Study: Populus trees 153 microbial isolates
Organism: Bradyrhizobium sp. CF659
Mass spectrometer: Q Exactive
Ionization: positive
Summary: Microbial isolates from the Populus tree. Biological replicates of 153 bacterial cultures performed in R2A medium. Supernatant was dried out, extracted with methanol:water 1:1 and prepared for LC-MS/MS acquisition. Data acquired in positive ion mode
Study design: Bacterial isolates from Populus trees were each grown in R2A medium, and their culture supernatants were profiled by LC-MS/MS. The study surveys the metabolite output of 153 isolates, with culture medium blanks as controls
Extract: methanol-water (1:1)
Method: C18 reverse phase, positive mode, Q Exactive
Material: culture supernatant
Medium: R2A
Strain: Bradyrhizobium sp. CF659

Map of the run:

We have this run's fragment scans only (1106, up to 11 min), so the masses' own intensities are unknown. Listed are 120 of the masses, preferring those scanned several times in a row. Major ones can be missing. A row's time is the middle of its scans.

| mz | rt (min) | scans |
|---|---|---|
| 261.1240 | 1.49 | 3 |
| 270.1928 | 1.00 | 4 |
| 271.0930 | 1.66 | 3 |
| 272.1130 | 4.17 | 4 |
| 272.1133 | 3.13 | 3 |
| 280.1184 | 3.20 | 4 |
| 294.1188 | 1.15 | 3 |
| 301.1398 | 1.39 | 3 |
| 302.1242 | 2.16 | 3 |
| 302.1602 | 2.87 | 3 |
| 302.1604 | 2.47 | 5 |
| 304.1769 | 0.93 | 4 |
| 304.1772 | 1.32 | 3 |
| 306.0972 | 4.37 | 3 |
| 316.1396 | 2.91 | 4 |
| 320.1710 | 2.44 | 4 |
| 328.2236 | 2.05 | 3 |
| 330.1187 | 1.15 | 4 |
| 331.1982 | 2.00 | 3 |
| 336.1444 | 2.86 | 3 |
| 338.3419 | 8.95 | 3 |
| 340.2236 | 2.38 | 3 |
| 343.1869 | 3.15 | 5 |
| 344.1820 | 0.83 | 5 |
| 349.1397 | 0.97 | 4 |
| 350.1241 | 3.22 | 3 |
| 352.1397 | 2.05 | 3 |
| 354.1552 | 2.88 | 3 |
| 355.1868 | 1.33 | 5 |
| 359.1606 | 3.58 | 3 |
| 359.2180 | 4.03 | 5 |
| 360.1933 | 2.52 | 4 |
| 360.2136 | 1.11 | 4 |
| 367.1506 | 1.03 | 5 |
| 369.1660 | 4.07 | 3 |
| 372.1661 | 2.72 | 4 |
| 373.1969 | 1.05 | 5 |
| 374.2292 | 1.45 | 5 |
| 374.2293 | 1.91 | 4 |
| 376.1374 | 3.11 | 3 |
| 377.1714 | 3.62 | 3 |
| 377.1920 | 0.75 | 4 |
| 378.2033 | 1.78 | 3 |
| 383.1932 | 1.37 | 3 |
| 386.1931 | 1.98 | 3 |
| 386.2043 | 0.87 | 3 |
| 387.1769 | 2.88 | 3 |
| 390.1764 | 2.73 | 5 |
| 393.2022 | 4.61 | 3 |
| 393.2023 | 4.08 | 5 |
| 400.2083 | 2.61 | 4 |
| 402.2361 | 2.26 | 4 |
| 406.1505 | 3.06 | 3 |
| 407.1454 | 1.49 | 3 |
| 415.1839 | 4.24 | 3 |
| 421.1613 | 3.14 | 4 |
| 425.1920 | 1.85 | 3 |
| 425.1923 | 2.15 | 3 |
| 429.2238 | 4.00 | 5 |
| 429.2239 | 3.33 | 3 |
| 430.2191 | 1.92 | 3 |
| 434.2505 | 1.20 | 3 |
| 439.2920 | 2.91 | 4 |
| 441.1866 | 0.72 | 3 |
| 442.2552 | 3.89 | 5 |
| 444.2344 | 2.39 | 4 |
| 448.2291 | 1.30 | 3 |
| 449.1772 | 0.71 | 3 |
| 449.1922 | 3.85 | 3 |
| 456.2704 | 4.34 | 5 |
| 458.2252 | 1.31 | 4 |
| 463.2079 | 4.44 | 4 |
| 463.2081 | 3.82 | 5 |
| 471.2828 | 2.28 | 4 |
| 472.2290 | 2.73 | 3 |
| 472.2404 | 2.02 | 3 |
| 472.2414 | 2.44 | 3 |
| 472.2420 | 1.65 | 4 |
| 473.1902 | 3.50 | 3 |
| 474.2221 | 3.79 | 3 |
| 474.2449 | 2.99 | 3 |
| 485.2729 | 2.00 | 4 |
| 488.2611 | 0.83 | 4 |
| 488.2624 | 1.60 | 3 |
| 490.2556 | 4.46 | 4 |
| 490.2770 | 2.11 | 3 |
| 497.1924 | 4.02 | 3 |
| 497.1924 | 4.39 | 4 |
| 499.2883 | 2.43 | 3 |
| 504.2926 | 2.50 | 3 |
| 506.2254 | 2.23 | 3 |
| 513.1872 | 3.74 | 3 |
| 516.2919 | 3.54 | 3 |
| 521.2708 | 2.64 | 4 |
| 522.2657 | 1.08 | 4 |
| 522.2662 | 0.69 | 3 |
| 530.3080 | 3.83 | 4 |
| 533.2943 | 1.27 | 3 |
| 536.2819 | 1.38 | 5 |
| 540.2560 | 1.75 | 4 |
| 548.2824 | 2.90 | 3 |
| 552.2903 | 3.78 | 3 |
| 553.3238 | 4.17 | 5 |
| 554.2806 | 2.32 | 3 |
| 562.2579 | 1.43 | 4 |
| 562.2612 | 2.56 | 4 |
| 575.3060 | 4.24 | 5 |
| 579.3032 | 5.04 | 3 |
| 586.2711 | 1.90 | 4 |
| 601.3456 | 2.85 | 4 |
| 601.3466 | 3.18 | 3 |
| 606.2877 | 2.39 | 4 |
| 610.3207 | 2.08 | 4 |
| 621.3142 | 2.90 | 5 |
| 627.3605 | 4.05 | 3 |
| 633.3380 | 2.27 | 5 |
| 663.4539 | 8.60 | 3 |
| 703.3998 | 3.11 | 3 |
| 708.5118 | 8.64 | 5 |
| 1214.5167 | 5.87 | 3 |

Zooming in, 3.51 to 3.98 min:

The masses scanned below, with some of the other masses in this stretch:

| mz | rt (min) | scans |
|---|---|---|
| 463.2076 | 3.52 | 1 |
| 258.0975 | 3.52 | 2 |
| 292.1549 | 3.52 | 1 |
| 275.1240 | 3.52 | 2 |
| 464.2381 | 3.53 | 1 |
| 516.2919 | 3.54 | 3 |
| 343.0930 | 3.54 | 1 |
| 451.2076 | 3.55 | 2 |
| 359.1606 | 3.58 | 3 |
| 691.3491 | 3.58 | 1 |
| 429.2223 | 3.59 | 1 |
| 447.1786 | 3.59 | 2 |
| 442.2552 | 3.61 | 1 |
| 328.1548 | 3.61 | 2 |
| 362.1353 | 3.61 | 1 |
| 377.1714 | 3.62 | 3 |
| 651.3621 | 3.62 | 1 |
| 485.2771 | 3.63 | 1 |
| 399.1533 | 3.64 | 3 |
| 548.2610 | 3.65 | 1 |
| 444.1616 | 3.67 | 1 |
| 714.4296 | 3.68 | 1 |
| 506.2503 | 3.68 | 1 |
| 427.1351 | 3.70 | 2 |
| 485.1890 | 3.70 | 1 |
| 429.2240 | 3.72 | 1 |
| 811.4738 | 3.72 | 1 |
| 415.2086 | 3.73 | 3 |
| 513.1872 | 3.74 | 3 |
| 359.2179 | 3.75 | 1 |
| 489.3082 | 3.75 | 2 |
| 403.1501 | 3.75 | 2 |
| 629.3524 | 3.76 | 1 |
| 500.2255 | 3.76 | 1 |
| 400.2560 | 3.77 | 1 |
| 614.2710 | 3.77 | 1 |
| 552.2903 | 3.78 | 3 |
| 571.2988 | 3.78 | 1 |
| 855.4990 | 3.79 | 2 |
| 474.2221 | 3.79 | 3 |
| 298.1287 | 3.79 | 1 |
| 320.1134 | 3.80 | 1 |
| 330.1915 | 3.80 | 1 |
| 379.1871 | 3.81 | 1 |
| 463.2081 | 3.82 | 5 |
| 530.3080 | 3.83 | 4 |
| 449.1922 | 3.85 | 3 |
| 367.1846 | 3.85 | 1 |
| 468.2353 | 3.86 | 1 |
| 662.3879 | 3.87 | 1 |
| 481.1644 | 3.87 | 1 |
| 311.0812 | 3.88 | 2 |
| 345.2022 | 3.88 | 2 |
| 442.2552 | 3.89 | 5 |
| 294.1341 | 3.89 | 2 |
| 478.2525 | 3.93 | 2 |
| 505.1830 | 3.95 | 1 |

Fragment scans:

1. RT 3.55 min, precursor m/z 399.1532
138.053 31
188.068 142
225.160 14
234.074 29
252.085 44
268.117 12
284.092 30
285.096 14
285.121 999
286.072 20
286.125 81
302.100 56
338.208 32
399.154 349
Likely formula C19H24N2O6 ([M+Na]+, ion C19H24N2NaO6+).
Fragment ions:
399.154 = C19H24N2NaO6+ precursor
302.100 = C14H17NNaO5+ (C5H7NO lost)
285.121 = C14H18N2NaO3+
252.085 = C10H15NNaO5+
188.068 = C9H11NNaO2+

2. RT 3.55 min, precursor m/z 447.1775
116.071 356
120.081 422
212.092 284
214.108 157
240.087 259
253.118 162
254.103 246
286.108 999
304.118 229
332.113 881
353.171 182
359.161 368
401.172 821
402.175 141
Likely formula C22H26N2O8 ([M+H]+, ion C22H27N2O8+). This scan alone may not settle the call.
Fragment ions:
401.172 = C21H25N2O6+ (CH2O2 lost)
359.161 = C19H23N2O5+ (C3H4O3 lost)
332.113 = C17H18NO6+
304.118 = C16H18NO5+
286.108 = C16H16NO4+
254.103 = C12H16NO5+
253.118 = C12H17N2O4+
240.087 = C11H14NO5+
214.108 = C10H16NO4+
212.092 = C10H14NO4+
120.081 = C8H10N+
116.071 = C5H10NO2+

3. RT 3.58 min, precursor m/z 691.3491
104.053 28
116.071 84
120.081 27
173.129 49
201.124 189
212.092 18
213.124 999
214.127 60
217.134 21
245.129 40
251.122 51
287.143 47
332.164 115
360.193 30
Best ion formula, uncertain: C33H51N6O8S+. Likely class: Polypeptides.
Fragment ions:
251.122 = C13H19N2OS+
245.129 = C14H17N2O2+
213.124 = C10H17N2O3+
201.124 = C9H17N2O3+
173.129 = C8H17N2O2+
116.071 = C5H10NO2+

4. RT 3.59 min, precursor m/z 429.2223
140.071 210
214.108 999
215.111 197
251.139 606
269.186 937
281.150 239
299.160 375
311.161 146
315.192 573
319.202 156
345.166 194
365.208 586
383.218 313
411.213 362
Likely formula C20H32N2O8 ([M+H]+, ion C20H33N2O8+). Likely class: Carboxylic acids and derivatives.
Fragment ions:
411.213 = C20H31N2O7+ (H2O lost)
383.218 = C19H31N2O6+ (CH2O2 lost)
365.208 = C19H29N2O5+ (CH2O2 + H2O lost)
345.166 = C15H25N2O7+ (C5H8O lost)
319.202 = C18H27N2O3+
315.192 = C15H27N2O5+
311.161 = C15H23N2O5+
299.160 = C14H23N2O5+
281.150 = C14H21N2O4+
269.186 = C14H25N2O3+
251.139 = C13H19N2O3+
214.108 = C10H16NO4+
140.071 = C7H10NO2+

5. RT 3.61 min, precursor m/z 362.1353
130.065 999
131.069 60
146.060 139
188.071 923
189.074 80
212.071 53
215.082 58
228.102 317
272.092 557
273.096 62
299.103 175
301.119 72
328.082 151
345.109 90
The ion is C17H20N3O6+.
Fragment ions:
345.109 = C17H17N2O6+ (NH3 lost)
301.119 = C16H17N2O4+ (CH3NO2 lost)
299.103 = C16H15N2O4+ (CH5NO2 lost)
272.092 = C15H14NO4+ (C2H6N2O2 lost)
228.102 = C14H14NO2+
215.082 = C12H11N2O2+
212.071 = C13H10NO2+
188.071 = C11H10NO2+
146.060 = C9H8NO+
130.065 = C9H8N+

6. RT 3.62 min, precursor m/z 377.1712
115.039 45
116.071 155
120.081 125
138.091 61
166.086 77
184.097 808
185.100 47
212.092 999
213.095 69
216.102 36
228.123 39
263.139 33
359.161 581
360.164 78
Appears at about the same time as scan 1, and together they fit one molecule, C19H24N2O6, as [M+Na]+ there and [M+H]+ here. That would make the ion C19H25N2O6+.
Structure candidates for C19H24N2O6 [M+H]+, most likely first:
O=C(O)CCCC(=O)N1CCCC1C(=O)NC(Cc1ccccc1)C(=O)O (in silico): 0.16
something else: 0.84
Fragment ions:
359.161 = C19H23N2O5+ (H2O lost)
212.092 = C10H14NO4+
184.097 = C9H14NO3+
166.086 = C9H12NO2+
138.091 = C8H12NO+
120.081 = C8H10N+
116.071 = C5H10NO2+
115.039 = C5H7O3+

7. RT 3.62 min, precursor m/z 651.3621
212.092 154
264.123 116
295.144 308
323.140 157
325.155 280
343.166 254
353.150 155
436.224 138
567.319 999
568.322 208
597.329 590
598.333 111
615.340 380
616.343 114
Mass differences fit 2 H2O to 615.340, 3 H2O to 597.329. No formula scored well. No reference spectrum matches.

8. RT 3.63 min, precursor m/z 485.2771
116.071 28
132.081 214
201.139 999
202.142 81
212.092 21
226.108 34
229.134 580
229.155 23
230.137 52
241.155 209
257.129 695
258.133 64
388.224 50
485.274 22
Likely formula C26H36N4O5 ([M+H]+, ion C26H37N4O5+). Likely class: Carboxylic acids and derivatives.
Fragment ions:
485.274 = C26H37N4O5+ precursor
388.224 = C21H30N3O4+ (C5H7NO lost)
257.129 = C15H17N2O2+
241.155 = C12H21N2O3+
229.134 = C14H17N2O+
201.139 = C13H17N2+
132.081 = C9H10N+

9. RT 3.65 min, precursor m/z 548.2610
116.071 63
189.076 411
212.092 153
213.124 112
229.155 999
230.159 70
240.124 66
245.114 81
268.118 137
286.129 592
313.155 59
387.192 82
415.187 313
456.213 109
Likely formula C27H37N3O9 ([M+H]+, ion C27H38N3O9+).
Fragment ions:
456.213 = C24H30N3O6+ (C3H8O3 lost)
415.187 = C22H27N2O6+
387.192 = C21H27N2O5+
313.155 = C18H21N2O3+
286.129 = C13H20NO6+
268.118 = C13H18NO5+
245.114 = C10H17N2O5+
240.124 = C12H18NO4+
229.155 = C11H21N2O3+
213.124 = C10H17N2O3+
212.092 = C10H14NO4+
189.076 = C8H13O5+
116.071 = C5H10NO2+

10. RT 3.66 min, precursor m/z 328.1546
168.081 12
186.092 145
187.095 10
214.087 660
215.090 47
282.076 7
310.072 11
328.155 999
Likely formula C19H21NO4 ([M+H]+, ion C19H22NO4+).
Fragment ions:
328.155 = C19H22NO4+ precursor
214.087 = C13H12NO2+
186.092 = C12H12NO+

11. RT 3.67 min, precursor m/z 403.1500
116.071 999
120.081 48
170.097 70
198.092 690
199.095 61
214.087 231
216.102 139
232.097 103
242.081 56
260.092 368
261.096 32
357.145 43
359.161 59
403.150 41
Likely formula C20H22N2O7 ([M+H]+, ion C20H23N2O7+). Likely class: Carboxylic acids and derivatives.
Fragment ions:
403.150 = C20H23N2O7+ precursor
359.161 = C19H23N2O5+ (CO2 lost)
357.145 = C19H21N2O5+ (CH2O2 lost)
260.092 = C14H14NO4+
242.081 = C14H12NO3+
232.097 = C13H14NO3+
216.102 = C13H14NO2+
214.087 = C13H12NO2+
198.092 = C13H12NO+
170.097 = C12H12N+
120.081 = C8H10N+
116.071 = C5H10NO2+

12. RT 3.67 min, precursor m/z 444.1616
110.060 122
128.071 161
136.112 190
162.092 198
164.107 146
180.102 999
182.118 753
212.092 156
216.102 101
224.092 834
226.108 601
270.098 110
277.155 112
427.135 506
Best ion formula, uncertain: C18H26N3O10+.
Fragment ions:
427.135 = C18H23N2O10+ (NH3 lost)
277.155 = C15H21N2O3+
270.098 = C12H16NO6+
226.108 = C11H16NO4+
224.092 = C11H14NO4+
216.102 = C13H14NO2+
212.092 = C10H14NO4+
182.118 = C10H16NO2+
180.102 = C10H14NO2+
164.107 = C10H14NO+
162.092 = C10H12NO+
136.112 = C9H14N+
128.071 = C6H10NO2+
110.060 = C6H8NO+

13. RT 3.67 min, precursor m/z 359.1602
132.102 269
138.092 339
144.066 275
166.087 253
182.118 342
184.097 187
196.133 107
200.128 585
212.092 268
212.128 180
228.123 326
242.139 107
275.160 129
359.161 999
Best ion formula, uncertain: C19H23N2O5+.
Fragment ions:
359.161 = C19H23N2O5+ precursor
228.123 = C11H18NO4+
212.128 = C11H18NO3+
212.092 = C10H14NO4+
200.128 = C10H18NO3+
196.133 = C11H18NO2+
184.097 = C9H14NO3+
182.118 = C10H16NO2+
166.087 = C9H12NO2+
144.066 = C6H10NO3+
138.092 = C8H12NO+
132.102 = C6H14NO2+

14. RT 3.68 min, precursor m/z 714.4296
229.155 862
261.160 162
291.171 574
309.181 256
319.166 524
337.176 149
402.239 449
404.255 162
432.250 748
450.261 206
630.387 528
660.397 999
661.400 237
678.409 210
Mass differences fit 2 H2O to 678.409, 3 H2O to 660.397. No formula scored well. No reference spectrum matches.

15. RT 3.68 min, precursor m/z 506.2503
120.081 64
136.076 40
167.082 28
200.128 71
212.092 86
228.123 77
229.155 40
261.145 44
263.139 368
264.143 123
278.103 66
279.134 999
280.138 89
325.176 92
Likely formula C25H35N3O8 ([M+H]+, ion C25H36N3O8+). Likely class: Carboxylic acids and derivatives.
Fragment ions:
325.176 = C16H25N2O5+
279.134 = C14H19N2O4+
278.103 = C14H16NO5+
263.139 = C14H19N2O3+
261.145 = C11H21N2O5+
228.123 = C11H18NO4+
212.092 = C10H14NO4+
200.128 = C10H18NO3+
136.076 = C8H10NO+
120.081 = C8H10N+

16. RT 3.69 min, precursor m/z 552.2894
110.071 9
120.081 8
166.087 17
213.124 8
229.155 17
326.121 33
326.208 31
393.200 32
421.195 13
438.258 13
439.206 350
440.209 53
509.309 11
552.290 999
Likely formula C25H43N3O9 ([M+Na]+, ion C25H43N3NaO9+). Likely class: Carboxylic acids and derivatives. Another ion of the same compound would help confirm this.
Fragment ions:
552.290 = C25H43N3NaO9+ precursor
439.206 = C19H32N2NaO8+
393.200 = C18H30N2NaO6+
326.208 = C16H28N3O4+
326.121 = C13H21NNaO7+
229.155 = C11H21N2O3+
166.087 = C9H12NO2+

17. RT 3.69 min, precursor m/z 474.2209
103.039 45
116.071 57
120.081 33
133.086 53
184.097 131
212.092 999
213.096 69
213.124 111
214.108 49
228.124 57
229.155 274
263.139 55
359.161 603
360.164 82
By mass alone: 133.086 C6H13O3+, 116.071 C5H10NO2+. Ranked ion formulas (unconfirmed): C22H33N3NaO7+, score 0.21. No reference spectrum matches.

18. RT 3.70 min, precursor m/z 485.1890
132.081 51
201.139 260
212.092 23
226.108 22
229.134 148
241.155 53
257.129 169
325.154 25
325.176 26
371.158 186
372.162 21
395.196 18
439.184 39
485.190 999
Likely formula C23H30N2O8 ([M+Na]+, ion C23H30N2NaO8+). Another ion of the same compound would help confirm this.
Fragment ions:
485.190 = C23H30N2NaO8+ precursor
439.184 = C22H28N2NaO6+ (CH2O2 lost)
371.158 = C18H24N2NaO5+
325.176 = C16H25N2O5+
325.154 = C17H22N2NaO3+
257.129 = C15H17N2O2+
241.155 = C12H21N2O3+
229.134 = C14H17N2O+
226.108 = C11H16NO4+
212.092 = C10H14NO4+
201.139 = C13H17N2+
132.081 = C9H10N+

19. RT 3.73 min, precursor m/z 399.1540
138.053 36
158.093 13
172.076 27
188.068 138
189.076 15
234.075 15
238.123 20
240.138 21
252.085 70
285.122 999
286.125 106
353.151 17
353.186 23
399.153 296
Likely formula C19H24N2O6 ([M+Na]+, ion C19H24N2NaO6+).
Fragment ions:
399.153 = C19H24N2NaO6+ precursor
285.122 = C14H18N2NaO3+
252.085 = C10H15NNaO5+
188.068 = C9H11NNaO2+

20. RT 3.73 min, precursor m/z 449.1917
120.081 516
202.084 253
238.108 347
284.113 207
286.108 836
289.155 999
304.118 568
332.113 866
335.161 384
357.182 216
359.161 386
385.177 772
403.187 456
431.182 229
Likely formula C22H28N2O8 ([M+H]+, ion C22H29N2O8+). Likely class: Carboxylic acids and derivatives.
Fragment ions:
431.182 = C22H27N2O7+ (H2O lost)
403.187 = C21H27N2O6+ (CH2O2 lost)
385.177 = C21H25N2O5+ (CH2O2 + H2O lost)
359.161 = C19H23N2O5+ (C3H6O3 lost)
357.182 = C20H25N2O4+ (C2H4O4 lost)
335.161 = C17H23N2O5+
332.113 = C17H18NO6+
304.118 = C16H18NO5+
289.155 = C16H21N2O3+
286.108 = C16H16NO4+
284.113 = C13H18NO6+
238.108 = C12H16NO4+
120.081 = C8H10N+

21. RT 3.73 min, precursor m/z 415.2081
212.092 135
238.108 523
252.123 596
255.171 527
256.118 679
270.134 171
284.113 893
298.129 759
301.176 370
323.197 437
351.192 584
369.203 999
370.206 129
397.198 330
Likely formula C19H30N2O8 ([M+H]+, ion C19H31N2O8+).
Fragment ions:
397.198 = C19H29N2O7+ (H2O lost)
369.203 = C18H29N2O6+ (CH2O2 lost)
351.192 = C18H27N2O5+ (CH2O2 + H2O lost)
323.197 = C17H27N2O4+ (C2H4O4 lost)
301.176 = C14H25N2O5+
298.129 = C14H20NO6+
284.113 = C13H18NO6+
270.134 = C13H20NO5+
256.118 = C12H18NO5+
255.171 = C13H23N2O3+
252.123 = C13H18NO4+
238.108 = C12H16NO4+
212.092 = C10H14NO4+

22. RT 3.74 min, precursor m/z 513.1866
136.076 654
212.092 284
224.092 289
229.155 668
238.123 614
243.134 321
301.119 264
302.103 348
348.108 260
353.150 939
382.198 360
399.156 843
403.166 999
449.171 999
Likely formula C26H28N2O9 ([M+H]+, ion C26H29N2O9+). Likely class: Carboxylic acids and derivatives.
Fragment ions:
449.171 = C25H25N2O6+ (CH2O2 + H2O lost)
403.166 = C24H23N2O4+
399.156 = C21H23N2O6+
353.150 = C20H21N2O4+
348.108 = C17H18NO7+
302.103 = C16H16NO5+
301.119 = C16H17N2O4+
243.134 = C11H19N2O4+
238.123 = C16H16NO+
229.155 = C11H21N2O3+
224.092 = C11H14NO4+
212.092 = C10H14NO4+
136.076 = C8H10NO+

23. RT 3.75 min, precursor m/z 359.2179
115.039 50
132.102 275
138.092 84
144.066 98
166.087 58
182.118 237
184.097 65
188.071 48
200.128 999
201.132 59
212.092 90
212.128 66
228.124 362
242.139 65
Likely formula C17H30N2O6 ([M+H]+, ion C17H31N2O6+). Likely class: Carboxylic acids and derivatives.
Fragment ions:
242.139 = C12H20NO4+
228.124 = C11H18NO4+
212.128 = C11H18NO3+
212.092 = C10H14NO4+
200.128 = C10H18NO3+
188.071 = C11H10NO2+
184.097 = C9H14NO3+
182.118 = C10H16NO2+
166.087 = C9H12NO2+
144.066 = C6H10NO3+
138.092 = C8H12NO+
132.102 = C6H14NO2+
115.039 = C5H7O3+

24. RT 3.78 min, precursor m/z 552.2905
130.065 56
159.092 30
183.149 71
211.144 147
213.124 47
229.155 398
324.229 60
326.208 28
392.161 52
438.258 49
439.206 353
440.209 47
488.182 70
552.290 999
Likely formula C25H43N3O9 ([M+Na]+, ion C25H43N3NaO9+). Likely class: Carboxylic acids and derivatives. Another ion of the same compound would help confirm this.
Fragment ions:
552.290 = C25H43N3NaO9+ precursor
439.206 = C19H32N2NaO8+
438.258 = C20H37N3NaO6+
324.229 = C17H30N3O3+
229.155 = C11H21N2O3+
213.124 = C10H17N2O3+
211.144 = C11H19N2O2+
183.149 = C10H19N2O+
159.092 = C10H11N2+
130.065 = C9H8N+

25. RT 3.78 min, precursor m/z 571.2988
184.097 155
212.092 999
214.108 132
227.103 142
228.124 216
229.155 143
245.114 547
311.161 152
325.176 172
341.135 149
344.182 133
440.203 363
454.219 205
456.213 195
Ranked ion formulas (unconfirmed): C26H43N4O10+, score 0.10. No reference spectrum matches.

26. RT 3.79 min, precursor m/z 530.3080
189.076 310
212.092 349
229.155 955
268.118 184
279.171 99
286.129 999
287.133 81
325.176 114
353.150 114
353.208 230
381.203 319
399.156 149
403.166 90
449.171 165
Elutes with scan 16, and together they fit one molecule, C25H43N3O9, as [M+Na]+ there and [M+H]+ here. The ion is then C25H44N3O9+.
Fragment ions:
381.203 = C19H29N2O6+
353.208 = C18H29N2O5+
325.176 = C16H25N2O5+
286.129 = C13H20NO6+
279.171 = C15H23N2O3+
268.118 = C13H18NO5+
229.155 = C11H21N2O3+
212.092 = C10H14NO4+
189.076 = C8H13O5+

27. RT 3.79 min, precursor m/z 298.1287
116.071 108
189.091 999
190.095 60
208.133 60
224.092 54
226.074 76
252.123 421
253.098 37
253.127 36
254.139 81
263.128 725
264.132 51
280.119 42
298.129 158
Likely formula C14H19NO6 ([M+H]+, ion C14H20NO6+).
Fragment ions:
298.129 = C14H20NO6+ precursor
280.119 = C14H18NO5+ (H2O lost)
254.139 = C13H20NO4+ (CO2 lost)
252.123 = C13H18NO4+ (CH2O2 lost)
224.092 = C11H14NO4+ (C3H6O2 lost)
208.133 = C12H18NO2+ (C2H2O4 lost)
189.091 = C12H13O2+
116.071 = C5H10NO2+

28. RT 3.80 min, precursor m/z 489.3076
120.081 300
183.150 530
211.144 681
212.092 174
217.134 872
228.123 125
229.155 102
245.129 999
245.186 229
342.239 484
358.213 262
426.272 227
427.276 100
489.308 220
Likely formula C26H40N4O5 ([M+H]+, ion C26H41N4O5+). Likely class: Polypeptides.
Fragment ions:
489.308 = C26H41N4O5+ precursor
358.213 = C20H28N3O3+
342.239 = C17H32N3O4+
245.186 = C12H25N2O3+
245.129 = C14H17N2O2+
229.155 = C11H21N2O3+
228.123 = C11H18NO4+
217.134 = C13H17N2O+
212.092 = C10H14NO4+
211.144 = C11H19N2O2+
183.150 = C10H19N2O+
120.081 = C8H10N+

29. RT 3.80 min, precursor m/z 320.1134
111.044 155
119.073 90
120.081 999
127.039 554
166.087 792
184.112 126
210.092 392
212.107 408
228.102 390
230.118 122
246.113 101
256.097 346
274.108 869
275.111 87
Likely formula C16H17NO6 ([M+H]+, ion C16H18NO6+). Likely class: Carboxylic acids and derivatives.
Fragment ions:
274.108 = C15H16NO4+ (CH2O2 lost)
256.097 = C15H14NO3+ (CH2O2 + H2O lost)
246.113 = C14H16NO3+ (C2H2O3 lost)
230.118 = C14H16NO2+ (C2H2O4 lost)
228.102 = C14H14NO2+ (C2H4O4 lost)
212.107 = C14H14NO+
210.092 = C14H12NO+
184.112 = C13H14N+
166.087 = C9H12NO2+
127.039 = C6H7O3+
120.081 = C8H10N+
111.044 = C6H7O2+

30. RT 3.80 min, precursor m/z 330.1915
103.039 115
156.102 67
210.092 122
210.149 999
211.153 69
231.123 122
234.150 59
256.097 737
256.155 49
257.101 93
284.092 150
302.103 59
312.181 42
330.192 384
The ion is C16H28NO6+. Likely class: Carboxylic acids and derivatives.
Fragment ions:
330.192 = C16H28NO6+ precursor
312.181 = C16H26NO5+ (H2O lost)
256.155 = C13H22NO4+ (C3H6O2 lost)
234.150 = C14H20NO2+
231.123 = C11H19O5+ (C5H9NO lost)
210.149 = C12H20NO2+
156.102 = C8H14NO2+
103.039 = C4H7O3+

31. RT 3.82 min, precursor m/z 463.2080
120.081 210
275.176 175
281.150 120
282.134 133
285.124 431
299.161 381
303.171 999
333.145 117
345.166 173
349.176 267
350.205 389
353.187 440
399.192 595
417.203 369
Likely formula C23H30N2O8 ([M+H]+, ion C23H31N2O8+).
Fragment ions:
417.203 = C22H29N2O6+ (CH2O2 lost)
399.192 = C22H27N2O5+ (CH2O2 + H2O lost)
353.187 = C21H25N2O3+
349.176 = C18H25N2O5+
345.166 = C15H25N2O7+
333.145 = C17H21N2O5+
303.171 = C17H23N2O3+
299.161 = C14H23N2O5+
285.124 = C16H17N2O3+
282.134 = C14H20NO5+
281.150 = C14H21N2O4+
275.176 = C16H23N2O2+
120.081 = C8H10N+

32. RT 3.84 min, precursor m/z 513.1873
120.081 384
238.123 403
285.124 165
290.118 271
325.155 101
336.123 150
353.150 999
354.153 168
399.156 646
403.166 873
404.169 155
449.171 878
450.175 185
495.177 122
Likely formula C26H28N2O9 ([M+H]+, ion C26H29N2O9+). Likely class: Carboxylic acids and derivatives.
Fragment ions:
495.177 = C26H27N2O8+ (H2O lost)
449.171 = C25H25N2O6+ (CH2O2 + H2O lost)
403.166 = C24H23N2O4+
399.156 = C21H23N2O6+
353.150 = C20H21N2O4+
336.123 = C20H18NO4+
325.155 = C19H21N2O3+
290.118 = C19H16NO2+
285.124 = C16H17N2O3+
238.123 = C16H16NO+
120.081 = C8H10N+

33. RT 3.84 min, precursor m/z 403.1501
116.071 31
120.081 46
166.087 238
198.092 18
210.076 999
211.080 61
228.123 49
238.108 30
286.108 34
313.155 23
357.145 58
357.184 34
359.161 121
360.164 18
Likely formula C20H22N2O7 ([M+H]+, ion C20H23N2O7+). Likely class: Carboxylic acids and derivatives.
Fragment ions:
359.161 = C19H23N2O5+ (CO2 lost)
357.145 = C19H21N2O5+ (CH2O2 lost)
228.123 = C11H18NO4+
210.076 = C10H12NO4+
166.087 = C9H12NO2+
120.081 = C8H10N+

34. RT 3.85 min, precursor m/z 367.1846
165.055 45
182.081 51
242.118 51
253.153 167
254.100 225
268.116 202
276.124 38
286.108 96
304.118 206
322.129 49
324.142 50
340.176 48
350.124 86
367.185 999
Likely formula C16H28N2O6 ([M+Na]+, ion C16H28N2NaO6+). Likely class: Carboxylic acids and derivatives. Another ion of the same compound would help confirm this.
Fragment ions:
367.185 = C16H28N2NaO6+ precursor
324.142 = C14H23NNaO6+ (C2H5N lost)
276.124 = C15H18NO4+
268.116 = C11H19NNaO5+ (C5H9NO lost)
254.100 = C10H17NNaO5+
253.153 = C11H22N2NaO3+
242.118 = C15H16NO2+
182.081 = C9H12NO3+
165.055 = C9H9O3+

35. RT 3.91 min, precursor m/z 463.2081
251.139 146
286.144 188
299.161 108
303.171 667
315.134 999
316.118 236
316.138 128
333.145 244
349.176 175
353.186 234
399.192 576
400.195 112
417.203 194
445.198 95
Likely formula C23H30N2O8 ([M+H]+, ion C23H31N2O8+). Likely class: Carboxylic acids and derivatives.
Fragment ions:
445.198 = C23H29N2O7+ (H2O lost)
417.203 = C22H29N2O6+ (CH2O2 lost)
399.192 = C22H27N2O5+ (CH2O2 + H2O lost)
353.186 = C21H25N2O3+
349.176 = C18H25N2O5+
333.145 = C17H21N2O5+
316.118 = C17H18NO5+
315.134 = C17H19N2O4+
303.171 = C17H23N2O3+
299.161 = C14H23N2O5+
286.144 = C17H20NO3+
251.139 = C13H19N2O3+

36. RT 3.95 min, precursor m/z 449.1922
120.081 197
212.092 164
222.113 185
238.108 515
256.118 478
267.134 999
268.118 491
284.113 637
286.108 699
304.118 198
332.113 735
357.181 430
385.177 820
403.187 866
Likely formula C22H28N2O8 ([M+H]+, ion C22H29N2O8+). Likely class: Carboxylic acids and derivatives.
Fragment ions:
403.187 = C21H27N2O6+ (CH2O2 lost)
385.177 = C21H25N2O5+ (CH2O2 + H2O lost)
357.181 = C20H25N2O4+ (C2H4O4 lost)
332.113 = C17H18NO6+
304.118 = C16H18NO5+
286.108 = C16H16NO4+
284.113 = C13H18NO6+
268.118 = C13H18NO5+
267.134 = C13H19N2O4+
256.118 = C12H18NO5+
238.108 = C12H16NO4+
222.113 = C12H16NO3+
212.092 = C10H14NO4+
120.081 = C8H10N+

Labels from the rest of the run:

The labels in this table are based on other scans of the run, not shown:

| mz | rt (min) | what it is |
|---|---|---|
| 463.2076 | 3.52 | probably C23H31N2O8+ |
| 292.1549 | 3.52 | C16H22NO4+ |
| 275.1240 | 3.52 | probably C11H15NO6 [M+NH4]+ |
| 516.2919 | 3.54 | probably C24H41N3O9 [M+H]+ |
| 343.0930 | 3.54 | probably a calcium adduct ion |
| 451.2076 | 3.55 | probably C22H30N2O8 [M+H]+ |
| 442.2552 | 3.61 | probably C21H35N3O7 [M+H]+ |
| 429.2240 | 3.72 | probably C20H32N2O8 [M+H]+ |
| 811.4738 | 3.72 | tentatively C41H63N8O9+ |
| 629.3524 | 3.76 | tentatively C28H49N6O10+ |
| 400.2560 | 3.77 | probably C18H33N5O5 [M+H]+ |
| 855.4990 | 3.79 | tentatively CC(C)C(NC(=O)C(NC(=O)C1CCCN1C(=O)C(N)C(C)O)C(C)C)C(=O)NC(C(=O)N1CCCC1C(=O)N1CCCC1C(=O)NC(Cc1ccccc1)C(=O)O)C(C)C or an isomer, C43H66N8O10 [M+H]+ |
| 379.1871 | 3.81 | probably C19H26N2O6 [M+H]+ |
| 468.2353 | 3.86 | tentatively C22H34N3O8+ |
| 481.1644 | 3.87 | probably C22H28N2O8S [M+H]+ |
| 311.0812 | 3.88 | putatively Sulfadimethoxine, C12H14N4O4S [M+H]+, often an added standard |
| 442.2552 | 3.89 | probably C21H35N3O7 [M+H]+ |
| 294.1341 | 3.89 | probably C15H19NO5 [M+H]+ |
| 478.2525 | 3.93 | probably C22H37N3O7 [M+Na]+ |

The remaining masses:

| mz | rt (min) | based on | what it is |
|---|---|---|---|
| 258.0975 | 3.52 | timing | probably [M+H]+ of the molecule that gives 275.1240 (C11H15NO6) |
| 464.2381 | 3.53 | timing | probably [M+Na]+ of the molecule that gives 442.2552 (C21H35N3O7) |
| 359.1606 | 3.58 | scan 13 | tentatively C19H23N2O5+ |
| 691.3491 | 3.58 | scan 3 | tentatively C33H51N6O8S+ |
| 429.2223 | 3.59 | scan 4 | probably C20H32N2O8 [M+H]+ |
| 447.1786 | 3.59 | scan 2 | probably C22H26N2O8 [M+H]+ |
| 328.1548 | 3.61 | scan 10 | probably C19H21NO4 [M+H]+ |
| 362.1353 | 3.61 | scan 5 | C17H20N3O6+ |
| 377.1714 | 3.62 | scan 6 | probably C19H24N2O6 [M+H]+ |
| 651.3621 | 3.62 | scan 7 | no label |
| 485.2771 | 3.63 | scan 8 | probably C26H36N4O5 [M+H]+ |
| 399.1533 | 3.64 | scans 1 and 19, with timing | probably [M+Na]+ of the molecule that gives 377.1714 (C19H24N2O6) |
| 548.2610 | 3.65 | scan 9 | probably C27H37N3O9 [M+H]+ |
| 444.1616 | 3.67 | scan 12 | tentatively C18H26N3O10+ |
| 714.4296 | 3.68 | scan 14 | no label |
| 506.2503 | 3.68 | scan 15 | probably C25H35N3O8 [M+H]+ |
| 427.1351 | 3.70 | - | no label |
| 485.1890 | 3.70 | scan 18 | probably C23H30N2O8 [M+Na]+ |
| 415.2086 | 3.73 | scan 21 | probably C19H30N2O8 [M+H]+ |
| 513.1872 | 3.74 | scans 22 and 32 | probably C26H28N2O9 [M+H]+ |
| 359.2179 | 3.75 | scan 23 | probably C17H30N2O6 [M+H]+ |
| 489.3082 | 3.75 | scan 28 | probably C26H40N4O5 [M+H]+ |
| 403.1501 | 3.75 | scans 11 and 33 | probably C20H22N2O7 [M+H]+ |
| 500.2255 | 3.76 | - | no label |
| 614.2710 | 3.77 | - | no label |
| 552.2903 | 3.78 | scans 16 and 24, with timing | probably [M+Na]+ of the molecule that gives 530.3080 (C25H43N3O9) |
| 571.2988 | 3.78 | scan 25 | no label |
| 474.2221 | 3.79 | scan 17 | no label |
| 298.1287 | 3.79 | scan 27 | probably C14H19NO6 [M+H]+ |
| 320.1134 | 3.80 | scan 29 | probably C16H17NO6 [M+H]+ |
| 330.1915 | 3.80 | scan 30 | C16H28NO6+ |
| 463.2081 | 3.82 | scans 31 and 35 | probably C23H30N2O8 [M+H]+ |
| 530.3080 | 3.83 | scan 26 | probably C25H43N3O9 [M+H]+ |
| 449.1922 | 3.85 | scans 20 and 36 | probably C22H28N2O8 [M+H]+ |
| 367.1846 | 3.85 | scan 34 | probably C16H28N2O6 [M+Na]+ |
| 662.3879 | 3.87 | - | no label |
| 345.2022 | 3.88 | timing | probably [M+H]+ of the molecule that gives 367.1846 (C16H28N2O6) |
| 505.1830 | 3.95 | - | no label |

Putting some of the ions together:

- At 3.52 min, 2 masses probably come from one molecule, C11H15NO6: 275.1240 [M+NH4]+ and 258.0975 [M+H]+.
- At 3.61 min, 2 masses probably come from one molecule, C21H35N3O7: 442.2552 [M+H]+ and 464.2381 [M+Na]+.
- At 3.62 min, 2 masses probably come from one molecule, C19H24N2O6: 377.1714 [M+H]+ and 399.1533 [M+Na]+.
- At 3.83 min, 2 masses probably come from one molecule, C25H43N3O9: 530.3080 [M+H]+ and 552.2903 [M+Na]+.
- At 3.85 min, 2 masses probably come from one molecule, C16H28N2O6: 367.1846 [M+Na]+ and 345.2022 [M+H]+.